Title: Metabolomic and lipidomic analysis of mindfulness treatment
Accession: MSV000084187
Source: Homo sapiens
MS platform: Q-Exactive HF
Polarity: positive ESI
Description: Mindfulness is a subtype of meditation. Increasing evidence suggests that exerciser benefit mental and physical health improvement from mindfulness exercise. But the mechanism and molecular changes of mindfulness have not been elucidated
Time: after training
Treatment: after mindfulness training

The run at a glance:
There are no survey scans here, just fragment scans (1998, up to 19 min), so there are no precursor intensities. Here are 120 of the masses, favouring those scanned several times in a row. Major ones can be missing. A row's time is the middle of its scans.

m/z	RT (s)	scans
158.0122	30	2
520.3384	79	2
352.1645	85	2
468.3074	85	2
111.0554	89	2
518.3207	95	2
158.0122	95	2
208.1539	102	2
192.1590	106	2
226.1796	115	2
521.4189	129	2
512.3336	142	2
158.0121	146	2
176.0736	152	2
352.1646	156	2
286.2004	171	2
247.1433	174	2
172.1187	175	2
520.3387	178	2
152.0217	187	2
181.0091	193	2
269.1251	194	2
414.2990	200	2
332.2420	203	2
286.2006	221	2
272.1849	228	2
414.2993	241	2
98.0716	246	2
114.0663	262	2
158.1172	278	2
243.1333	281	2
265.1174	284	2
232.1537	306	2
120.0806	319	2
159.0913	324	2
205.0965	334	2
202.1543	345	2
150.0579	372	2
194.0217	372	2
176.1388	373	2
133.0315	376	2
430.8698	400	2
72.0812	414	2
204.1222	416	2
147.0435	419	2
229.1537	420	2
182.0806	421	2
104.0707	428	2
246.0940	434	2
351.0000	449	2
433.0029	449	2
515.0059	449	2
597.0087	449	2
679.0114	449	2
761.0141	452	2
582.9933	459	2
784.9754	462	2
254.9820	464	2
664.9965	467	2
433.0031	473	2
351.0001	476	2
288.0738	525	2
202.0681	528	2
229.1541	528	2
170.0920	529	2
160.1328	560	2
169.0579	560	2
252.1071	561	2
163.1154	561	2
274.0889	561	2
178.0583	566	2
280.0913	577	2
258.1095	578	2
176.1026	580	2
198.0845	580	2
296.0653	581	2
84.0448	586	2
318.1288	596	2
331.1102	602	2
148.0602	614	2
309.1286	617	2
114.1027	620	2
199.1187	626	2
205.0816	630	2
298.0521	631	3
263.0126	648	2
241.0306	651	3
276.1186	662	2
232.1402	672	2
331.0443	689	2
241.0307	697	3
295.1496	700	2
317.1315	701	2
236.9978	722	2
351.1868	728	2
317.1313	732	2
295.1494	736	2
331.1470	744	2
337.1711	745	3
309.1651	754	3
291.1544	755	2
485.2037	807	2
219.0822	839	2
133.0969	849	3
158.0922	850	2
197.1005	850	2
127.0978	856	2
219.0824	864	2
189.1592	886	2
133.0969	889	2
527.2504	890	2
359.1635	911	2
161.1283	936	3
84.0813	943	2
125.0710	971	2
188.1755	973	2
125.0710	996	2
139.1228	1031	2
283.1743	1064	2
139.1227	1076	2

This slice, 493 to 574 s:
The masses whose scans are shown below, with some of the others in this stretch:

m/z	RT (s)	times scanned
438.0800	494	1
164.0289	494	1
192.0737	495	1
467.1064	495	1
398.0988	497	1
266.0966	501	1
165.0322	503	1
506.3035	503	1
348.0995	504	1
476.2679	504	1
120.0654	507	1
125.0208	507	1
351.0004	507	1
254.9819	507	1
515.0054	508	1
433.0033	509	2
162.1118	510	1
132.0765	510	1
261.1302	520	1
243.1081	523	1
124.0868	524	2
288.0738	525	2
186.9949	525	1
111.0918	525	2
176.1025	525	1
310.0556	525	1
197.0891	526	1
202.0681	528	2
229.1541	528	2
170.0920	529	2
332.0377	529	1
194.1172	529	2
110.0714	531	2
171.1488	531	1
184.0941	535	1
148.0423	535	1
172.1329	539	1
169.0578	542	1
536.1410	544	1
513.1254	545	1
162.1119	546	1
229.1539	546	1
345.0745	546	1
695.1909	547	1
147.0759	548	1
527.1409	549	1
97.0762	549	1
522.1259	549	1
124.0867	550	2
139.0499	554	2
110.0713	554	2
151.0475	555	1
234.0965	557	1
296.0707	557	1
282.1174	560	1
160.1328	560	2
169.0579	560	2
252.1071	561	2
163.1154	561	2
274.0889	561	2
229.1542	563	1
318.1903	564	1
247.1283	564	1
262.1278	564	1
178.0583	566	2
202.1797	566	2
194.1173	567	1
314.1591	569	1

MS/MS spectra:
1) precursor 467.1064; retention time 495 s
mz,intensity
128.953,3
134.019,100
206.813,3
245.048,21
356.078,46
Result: Candidate ion formulas, none certain: C24H20FN2O5S+, score 0.19.

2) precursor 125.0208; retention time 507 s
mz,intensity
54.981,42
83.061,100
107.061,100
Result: Best ion formula, uncertain: C4H6NaO3+. Another ion of the same compound would help confirm this.

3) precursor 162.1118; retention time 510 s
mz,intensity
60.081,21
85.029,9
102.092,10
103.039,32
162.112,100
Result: Composition C7H16NO3+; not identified further. Confidence 1.00.

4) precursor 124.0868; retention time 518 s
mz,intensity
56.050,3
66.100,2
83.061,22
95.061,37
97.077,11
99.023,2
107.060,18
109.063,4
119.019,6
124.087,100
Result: Composition C6H10N3+; not identified further. Confidence 0.99.

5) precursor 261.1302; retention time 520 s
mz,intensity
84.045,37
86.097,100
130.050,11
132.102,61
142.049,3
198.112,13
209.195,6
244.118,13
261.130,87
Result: Low-mass fragments fit 132.102 C6H14NO2+.

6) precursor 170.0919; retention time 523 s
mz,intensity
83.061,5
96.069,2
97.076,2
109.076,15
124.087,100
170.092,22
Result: Losses from the precursor: CH2O2 to 124.087. [M+H]+ of C7H11N3O2; probably 1-Methyl-L-histidine, Cn1cnc(CC(N)C(=O)O)c1 or a near isomer. Confidence 0.75.
Chance of each structure for C7H11N3O2 [M+H]+:
1-Methyl-L-histidine, Cn1cnc(CC(N)C(=O)O)c1 0.43
3-methylhistidine, Cn1cncc1CC(N)C(=O)O 0.04
something else 0.53

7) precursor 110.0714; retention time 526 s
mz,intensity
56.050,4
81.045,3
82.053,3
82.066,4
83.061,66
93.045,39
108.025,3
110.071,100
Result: C5H8N3+; most likely C5H7N3 as [M+H]+. No structure assigned. Confidence 0.91.
Chance of each structure for C5H7N3 [M+H]+:
2-(1H-imidazol-5-yl)ethenamine, NC=Cc1cnc[nH]1 0.07
3,4-diaminopyridine, N=c1cc[nH]cc1N 0.04
something else 0.89

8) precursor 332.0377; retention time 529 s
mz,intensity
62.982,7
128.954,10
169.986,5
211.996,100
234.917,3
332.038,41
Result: Candidate ion formulas, none certain: C9H19NO6PS2+, score 0.18.

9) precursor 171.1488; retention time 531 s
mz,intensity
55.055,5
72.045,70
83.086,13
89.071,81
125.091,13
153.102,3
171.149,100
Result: C9H19N2O+; most likely C9H18N2O as [M+H]+. No structure assigned. Confidence 0.89.
Chance of each structure for C9H18N2O [M+H]+:
3-Cyclohexyl-1,1-dimethylurea, CN(C)C(=O)NC1CCCCC1 0.28
something else 0.72

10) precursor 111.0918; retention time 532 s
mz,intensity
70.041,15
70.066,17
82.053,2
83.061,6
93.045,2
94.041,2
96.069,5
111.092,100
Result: Losses from the precursor: C2H4 to 83.061. Best ion formula, uncertain: C6H11N2+. Confidence 0.80.

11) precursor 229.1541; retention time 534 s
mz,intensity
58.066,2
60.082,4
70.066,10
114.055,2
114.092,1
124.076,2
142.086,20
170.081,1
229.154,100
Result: Tentatively Tmap, CC(C(=O)N1CCCC1C(=O)[O-])[N+](C)(C)C or a related isomer (C11H21N2O3, [M]+). Confidence 0.51.
Chance of each structure for C11H20N2O3 [M]+:
Tmap, CC(C(=O)N1CCCC1C(=O)[O-])[N+](C)(C)C 0.44
something else 0.56

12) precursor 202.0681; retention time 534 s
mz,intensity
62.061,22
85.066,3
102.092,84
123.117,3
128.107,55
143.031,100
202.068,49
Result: Tentatively 2-amino-3,4,5,6-tetrahydroxyhexanal, NC(C=O)C(O)C(O)C(O)CO (C6H13NO5, [M+Na]+). A better scan would help confirm this. Confidence 0.57.
Chance of each structure for C6H13NO5 [M+Na]+:
2-amino-3,4,5,6-tetrahydroxyhexanal, NC(C=O)C(O)C(O)C(O)CO 0.57
Glucosamine, NC1C(O)OC(CO)C(O)C1O 0.06
6-iminohexane-1,2,3,4,5-pentol, N=CC(O)C(O)C(O)C(O)CO 0.03
something else 0.34

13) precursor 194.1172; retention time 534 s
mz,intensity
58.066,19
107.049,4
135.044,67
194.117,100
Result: Losses from the precursor: C3H9N to 135.044. Tentatively (4-carboxyphenyl)methyl-trimethylazanium, C[N+](C)(C)Cc1ccc(C(=O)O)cc1 (C11H16NO2, [M]+). Confidence 0.58.
Chance of each structure for C11H16NO2 [M]+:
(4-carboxyphenyl)methyl-trimethylazanium, C[N+](C)(C)Cc1ccc(C(=O)O)cc1 0.58
(3-carboxyphenyl)methyl-trimethylazanium, C[N+](C)(C)Cc1cccc(C(=O)O)c1 0.06
something else 0.36

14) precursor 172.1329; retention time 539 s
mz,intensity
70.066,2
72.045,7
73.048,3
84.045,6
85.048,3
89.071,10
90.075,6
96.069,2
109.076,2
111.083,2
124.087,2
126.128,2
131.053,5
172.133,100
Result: Losses from the precursor: CH2O2 to 126.128. C9H18NO2+; most likely C9H17NO2 as [M+H]+. No structure assigned.

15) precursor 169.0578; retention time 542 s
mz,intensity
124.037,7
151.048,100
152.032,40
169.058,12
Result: Losses from the precursor: NH3 to 152.032, H2O to 151.048. Likely Glutamine, NC(=O)CCC(N)C(=O)O (C5H10N2O3, [M+Na]+). Confidence 0.80. Class: Carboxylic acids and derivatives.
Chance of each structure for C5H10N2O3 [M+Na]+:
Glutamine, NC(=O)CCC(N)C(=O)O 0.80
something else 0.20

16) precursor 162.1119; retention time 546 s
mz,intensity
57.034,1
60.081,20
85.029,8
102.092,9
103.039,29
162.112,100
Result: Composition C7H16NO3+; not identified further. Confidence 1.00.

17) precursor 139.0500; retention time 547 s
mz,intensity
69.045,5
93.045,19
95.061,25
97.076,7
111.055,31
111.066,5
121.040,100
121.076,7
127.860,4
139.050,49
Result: Losses from the precursor: H2O to 121.040, CO to 111.055, CO2 to 95.061, CH2O2 to 93.045. [M+H]+ of C6H6N2O2; probably Urocanic acid, O=C(O)C=Cc1cnc[nH]1 or a near isomer. Confidence 0.73.
Chance of each structure for C6H6N2O2 [M+H]+:
Urocanic acid, O=C(O)C=Cc1cnc[nH]1 0.39
something else 0.61

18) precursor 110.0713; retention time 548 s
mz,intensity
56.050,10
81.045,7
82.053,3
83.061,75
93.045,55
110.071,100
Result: C5H8N3+; most likely C5H7N3 as [M+H]+. No structure assigned. Confidence 0.91.
Chance of each structure for C5H7N3 [M+H]+:
2-(1H-imidazol-5-yl)ethenamine, NC=Cc1cnc[nH]1 0.07
3,4-diaminopyridine, N=c1cc[nH]cc1N 0.04
something else 0.89

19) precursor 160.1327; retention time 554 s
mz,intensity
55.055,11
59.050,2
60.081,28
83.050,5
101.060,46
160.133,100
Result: Composition C8H18NO2+; not identified further. Confidence 1.00.

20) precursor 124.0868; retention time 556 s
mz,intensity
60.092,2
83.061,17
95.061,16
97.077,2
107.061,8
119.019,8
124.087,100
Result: Losses from the precursor: NH3 to 107.061, HCN to 97.077. Composition C6H10N3+; not identified further. A better scan would help confirm this. Confidence 0.97.

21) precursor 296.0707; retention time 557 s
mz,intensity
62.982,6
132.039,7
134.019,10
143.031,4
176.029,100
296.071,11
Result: Losses from the precursor: C6H10O5 to 134.019. Candidate ion formulas, none certain: C10H19NO5PS+, score 0.12.

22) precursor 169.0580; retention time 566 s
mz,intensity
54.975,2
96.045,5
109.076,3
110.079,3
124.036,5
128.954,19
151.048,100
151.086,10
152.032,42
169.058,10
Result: Losses from the precursor: NH3 to 152.032, H2O to 151.048. Likely Glutamine, NC(=O)CCC(N)C(=O)O (C5H10N2O3, [M+Na]+). Confidence 0.78.
Chance of each structure for C5H10N2O3 [M+Na]+:
Glutamine, NC(=O)CCC(N)C(=O)O 0.78
something else 0.22

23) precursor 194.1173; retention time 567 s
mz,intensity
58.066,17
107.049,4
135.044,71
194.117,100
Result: Losses from the precursor: C3H9N to 135.044. Tentatively (4-carboxyphenyl)methyl-trimethylazanium, C[N+](C)(C)Cc1ccc(C(=O)O)cc1 (C11H16NO2, [M]+). Confidence 0.58.
Chance of each structure for C11H16NO2 [M]+:
(4-carboxyphenyl)methyl-trimethylazanium, C[N+](C)(C)Cc1ccc(C(=O)O)cc1 0.58
(3-carboxyphenyl)methyl-trimethylazanium, C[N+](C)(C)Cc1cccc(C(=O)O)c1 0.06
something else 0.36

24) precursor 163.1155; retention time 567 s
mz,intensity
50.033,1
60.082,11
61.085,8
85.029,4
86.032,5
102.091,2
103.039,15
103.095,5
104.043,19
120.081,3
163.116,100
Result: Losses from the precursor: C3H9N to 104.043, C2H4O2 to 103.095. Composition C7H16NO3+; not identified further. The selected precursor is its M+1 isotope peak.

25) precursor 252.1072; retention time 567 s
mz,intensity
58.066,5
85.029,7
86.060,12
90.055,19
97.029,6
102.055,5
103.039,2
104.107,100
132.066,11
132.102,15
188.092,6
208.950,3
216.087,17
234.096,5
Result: Losses from the precursor: 2 H2O to 216.087, C6H10O5 to 90.055. Tentatively CC(NC(C=O)C(O)C(O)C(O)CO)C(=O)O (C9H17NO7, [M+H]+). Confidence 0.55.
Chance of each structure for C9H17NO7 [M+H]+:
CC(NC(C=O)C(O)C(O)C(O)CO)C(=O)O 0.55
N-(1-deoxy-fructopyranos-1-yl)-alanine betaine, CC(NCC1(O)OCC(O)C(O)C1O)C(=O)O 0.14
N-(1-Deoxy-1-fructosyl)alanine, CC(NCC1(O)OC(CO)C(O)C1O)C(=O)O 0.09
something else 0.22

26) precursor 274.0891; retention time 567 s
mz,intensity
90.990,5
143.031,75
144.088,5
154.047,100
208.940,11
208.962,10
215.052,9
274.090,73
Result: Appears at about the same time as scan 25, and the two masses fit one molecule, C9H17NO7, as [M+H]+ there and [M+Na]+ here. So this ion is probably C9H17NNaO7+.
Chance of each structure for C9H17NO7 [M+Na]+:
CC(OC(C(N)C=O)C(O)C(O)CO)C(=O)O 0.07
2,3,4,5,6-pentahydroxy-N-(3-oxopropyl)hexanamide, O=CCCNC(=O)C(O)C(O)C(O)C(O)CO 0.05
CC(O)C(=O)NC1C(O)OC(CO)C(O)C1O (in silico) 0.03
something else 0.85

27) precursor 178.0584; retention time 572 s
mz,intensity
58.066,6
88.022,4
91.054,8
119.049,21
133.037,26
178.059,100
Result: Losses from the precursor: CH3NO to 133.037. Tentatively histidine, NC(Cc1c[nH]cn1)C(=O)O (C6H9N3O2, [M+Na]+). Confidence 0.59.
Chance of each structure for C6H9N3O2 [M+Na]+:
histidine, NC(Cc1c[nH]cn1)C(=O)O 0.59
NC(Cc1cn2n1C2)C(=O)O 0.03
something else 0.38

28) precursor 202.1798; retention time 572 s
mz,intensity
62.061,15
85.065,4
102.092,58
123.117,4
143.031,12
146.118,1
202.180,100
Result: Tentatively 4-Hydroxy-1-(2-hydroxyethyl)-2,2,6,6-tetramethylpiperidine, CC1(C)CC(O)CC(C)(C)N1CCO or a related isomer (C11H23NO2, [M+H]+). Confidence 0.52.
Chance of each structure for C11H23NO2 [M+H]+:
4-Hydroxy-1-(2-hydroxyethyl)-2,2,6,6-tetramethylpiperidine, CC1(C)CC(O)CC(C)(C)N1CCO 0.39
1-(2-hydroxyethyl)-2,2,5,6-tetramethylpiperidin-4-ol, CC1C(O)CC(C)(C)N(CCO)C1C 0.04
1-(2-hydroxyethyl)-2,2,5,5-tetramethylpiperidin-4-ol, CC1(C)CN(CCO)C(C)(C)CC1O 0.04
something else 0.53

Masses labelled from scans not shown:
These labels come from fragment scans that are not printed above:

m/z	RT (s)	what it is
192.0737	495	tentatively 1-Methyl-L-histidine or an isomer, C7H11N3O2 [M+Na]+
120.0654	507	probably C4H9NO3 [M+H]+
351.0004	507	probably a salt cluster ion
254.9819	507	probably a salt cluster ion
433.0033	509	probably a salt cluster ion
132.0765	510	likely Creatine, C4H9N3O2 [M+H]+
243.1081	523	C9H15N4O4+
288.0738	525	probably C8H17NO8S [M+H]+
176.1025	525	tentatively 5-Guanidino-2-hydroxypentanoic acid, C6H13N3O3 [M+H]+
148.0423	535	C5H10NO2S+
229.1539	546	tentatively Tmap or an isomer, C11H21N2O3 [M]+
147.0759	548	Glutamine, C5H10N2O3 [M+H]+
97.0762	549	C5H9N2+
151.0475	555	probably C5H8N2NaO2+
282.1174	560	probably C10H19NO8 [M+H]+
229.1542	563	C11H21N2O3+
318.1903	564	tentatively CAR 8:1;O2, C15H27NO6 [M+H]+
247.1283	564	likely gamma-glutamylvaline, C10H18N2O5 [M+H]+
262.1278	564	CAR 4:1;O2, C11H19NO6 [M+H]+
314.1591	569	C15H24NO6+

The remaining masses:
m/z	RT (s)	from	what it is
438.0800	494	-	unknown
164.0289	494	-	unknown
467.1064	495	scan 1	unknown
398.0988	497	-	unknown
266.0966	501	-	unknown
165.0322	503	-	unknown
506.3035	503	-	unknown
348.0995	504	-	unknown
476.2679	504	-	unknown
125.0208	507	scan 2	tentatively C4H6NaO3+
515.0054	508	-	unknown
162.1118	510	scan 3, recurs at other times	C7H16NO3+ (perhaps background, or a peak's tail)
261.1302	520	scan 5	unknown
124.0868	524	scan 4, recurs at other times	C6H10N3+ (perhaps background, or a peak's tail)
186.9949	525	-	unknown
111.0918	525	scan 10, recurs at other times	tentatively C6H11N2+ (perhaps background, or a peak's tail)
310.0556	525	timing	probably [M+Na]+ of the molecule that gives 288.0738 (C8H17NO8S)
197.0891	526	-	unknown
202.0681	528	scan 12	tentatively 2-amino-3,4,5,6-tetrahydroxyhexanal, C6H13NO5 [M+Na]+
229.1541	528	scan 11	tentatively Tmap or an isomer, C11H21N2O3 [M]+
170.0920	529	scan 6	likely 1-Methyl-L-histidine or an isomer, C7H11N3O2 [M+H]+
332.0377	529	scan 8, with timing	probably [M+2Na-H]+ of the molecule that gives 288.0738 (C8H17NO8S)
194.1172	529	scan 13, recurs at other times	tentatively (4-carboxyphenyl)methyl-trimethylazanium, C11H16NO2 [M]+, usually a lab contaminant (perhaps background, or a peak's tail)
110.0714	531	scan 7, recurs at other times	probably C5H7N3 [M+H]+ (perhaps background, or a peak's tail)
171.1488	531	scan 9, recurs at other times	probably C9H18N2O [M+H]+ (perhaps background, or a peak's tail)
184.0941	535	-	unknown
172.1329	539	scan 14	probably C9H17NO2 [M+H]+
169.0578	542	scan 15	likely Glutamine, C5H10N2O3 [M+Na]+
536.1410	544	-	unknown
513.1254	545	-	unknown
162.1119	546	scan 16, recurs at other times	C7H16NO3+ (perhaps background, or a peak's tail)
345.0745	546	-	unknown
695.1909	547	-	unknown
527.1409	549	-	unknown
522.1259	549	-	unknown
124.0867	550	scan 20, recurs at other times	probably C6H10N3+ (perhaps background, or a peak's tail)
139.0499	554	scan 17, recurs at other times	likely Urocanic acid or an isomer, C6H6N2O2 [M+H]+ (perhaps background, or a peak's tail)
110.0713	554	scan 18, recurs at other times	probably C5H7N3 [M+H]+ (perhaps background, or a peak's tail)
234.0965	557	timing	probably [M+H-H2O]+ of the molecule that gives 252.1071 (tentatively CC(NC(C=O)C(O)C(O)C(O)CO)C(=O)O)
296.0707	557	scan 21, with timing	probably [M+2Na-H]+ of the molecule that gives 252.1071 (tentatively CC(NC(C=O)C(O)C(O)C(O)CO)C(=O)O)
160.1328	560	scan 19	C8H18NO2+
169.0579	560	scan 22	likely Glutamine, C5H10N2O3 [M+Na]+
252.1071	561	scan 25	tentatively CC(NC(C=O)C(O)C(O)C(O)CO)C(=O)O, C9H17NO7 [M+H]+
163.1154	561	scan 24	perhaps an isotope peak of C7H16NO3+
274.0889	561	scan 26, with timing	probably [M+Na]+ of the molecule that gives 252.1071 (tentatively CC(NC(C=O)C(O)C(O)C(O)CO)C(=O)O)
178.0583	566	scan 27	tentatively histidine, C6H9N3O2 [M+Na]+
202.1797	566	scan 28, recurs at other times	tentatively 4-Hydroxy-1-(2-hydroxyethyl)-2,2,6,6-tetramethylpiperidine or an isomer, C11H23NO2 [M+H]+, usually a lab contaminant (perhaps background, or a peak's tail)
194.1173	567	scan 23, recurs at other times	tentatively (4-carboxyphenyl)methyl-trimethylazanium, C11H16NO2 [M]+, usually a lab contaminant (perhaps background, or a peak's tail)

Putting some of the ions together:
- At 525 s, 3 masses probably come from one molecule, C8H17NO8S: 288.0738 [M+H]+, 310.0556 [M+Na]+ and 332.0377 [M+2Na-H]+.
- At 561 s, 4 masses probably come from one molecule, tentatively CC(NC(C=O)C(O)C(O)C(O)CO)C(=O)O (C9H17NO7): 252.1071 [M+H]+, 274.0889 [M+Na]+, 234.0965 [M+H-H2O]+ and 296.0707 [M+2Na-H]+.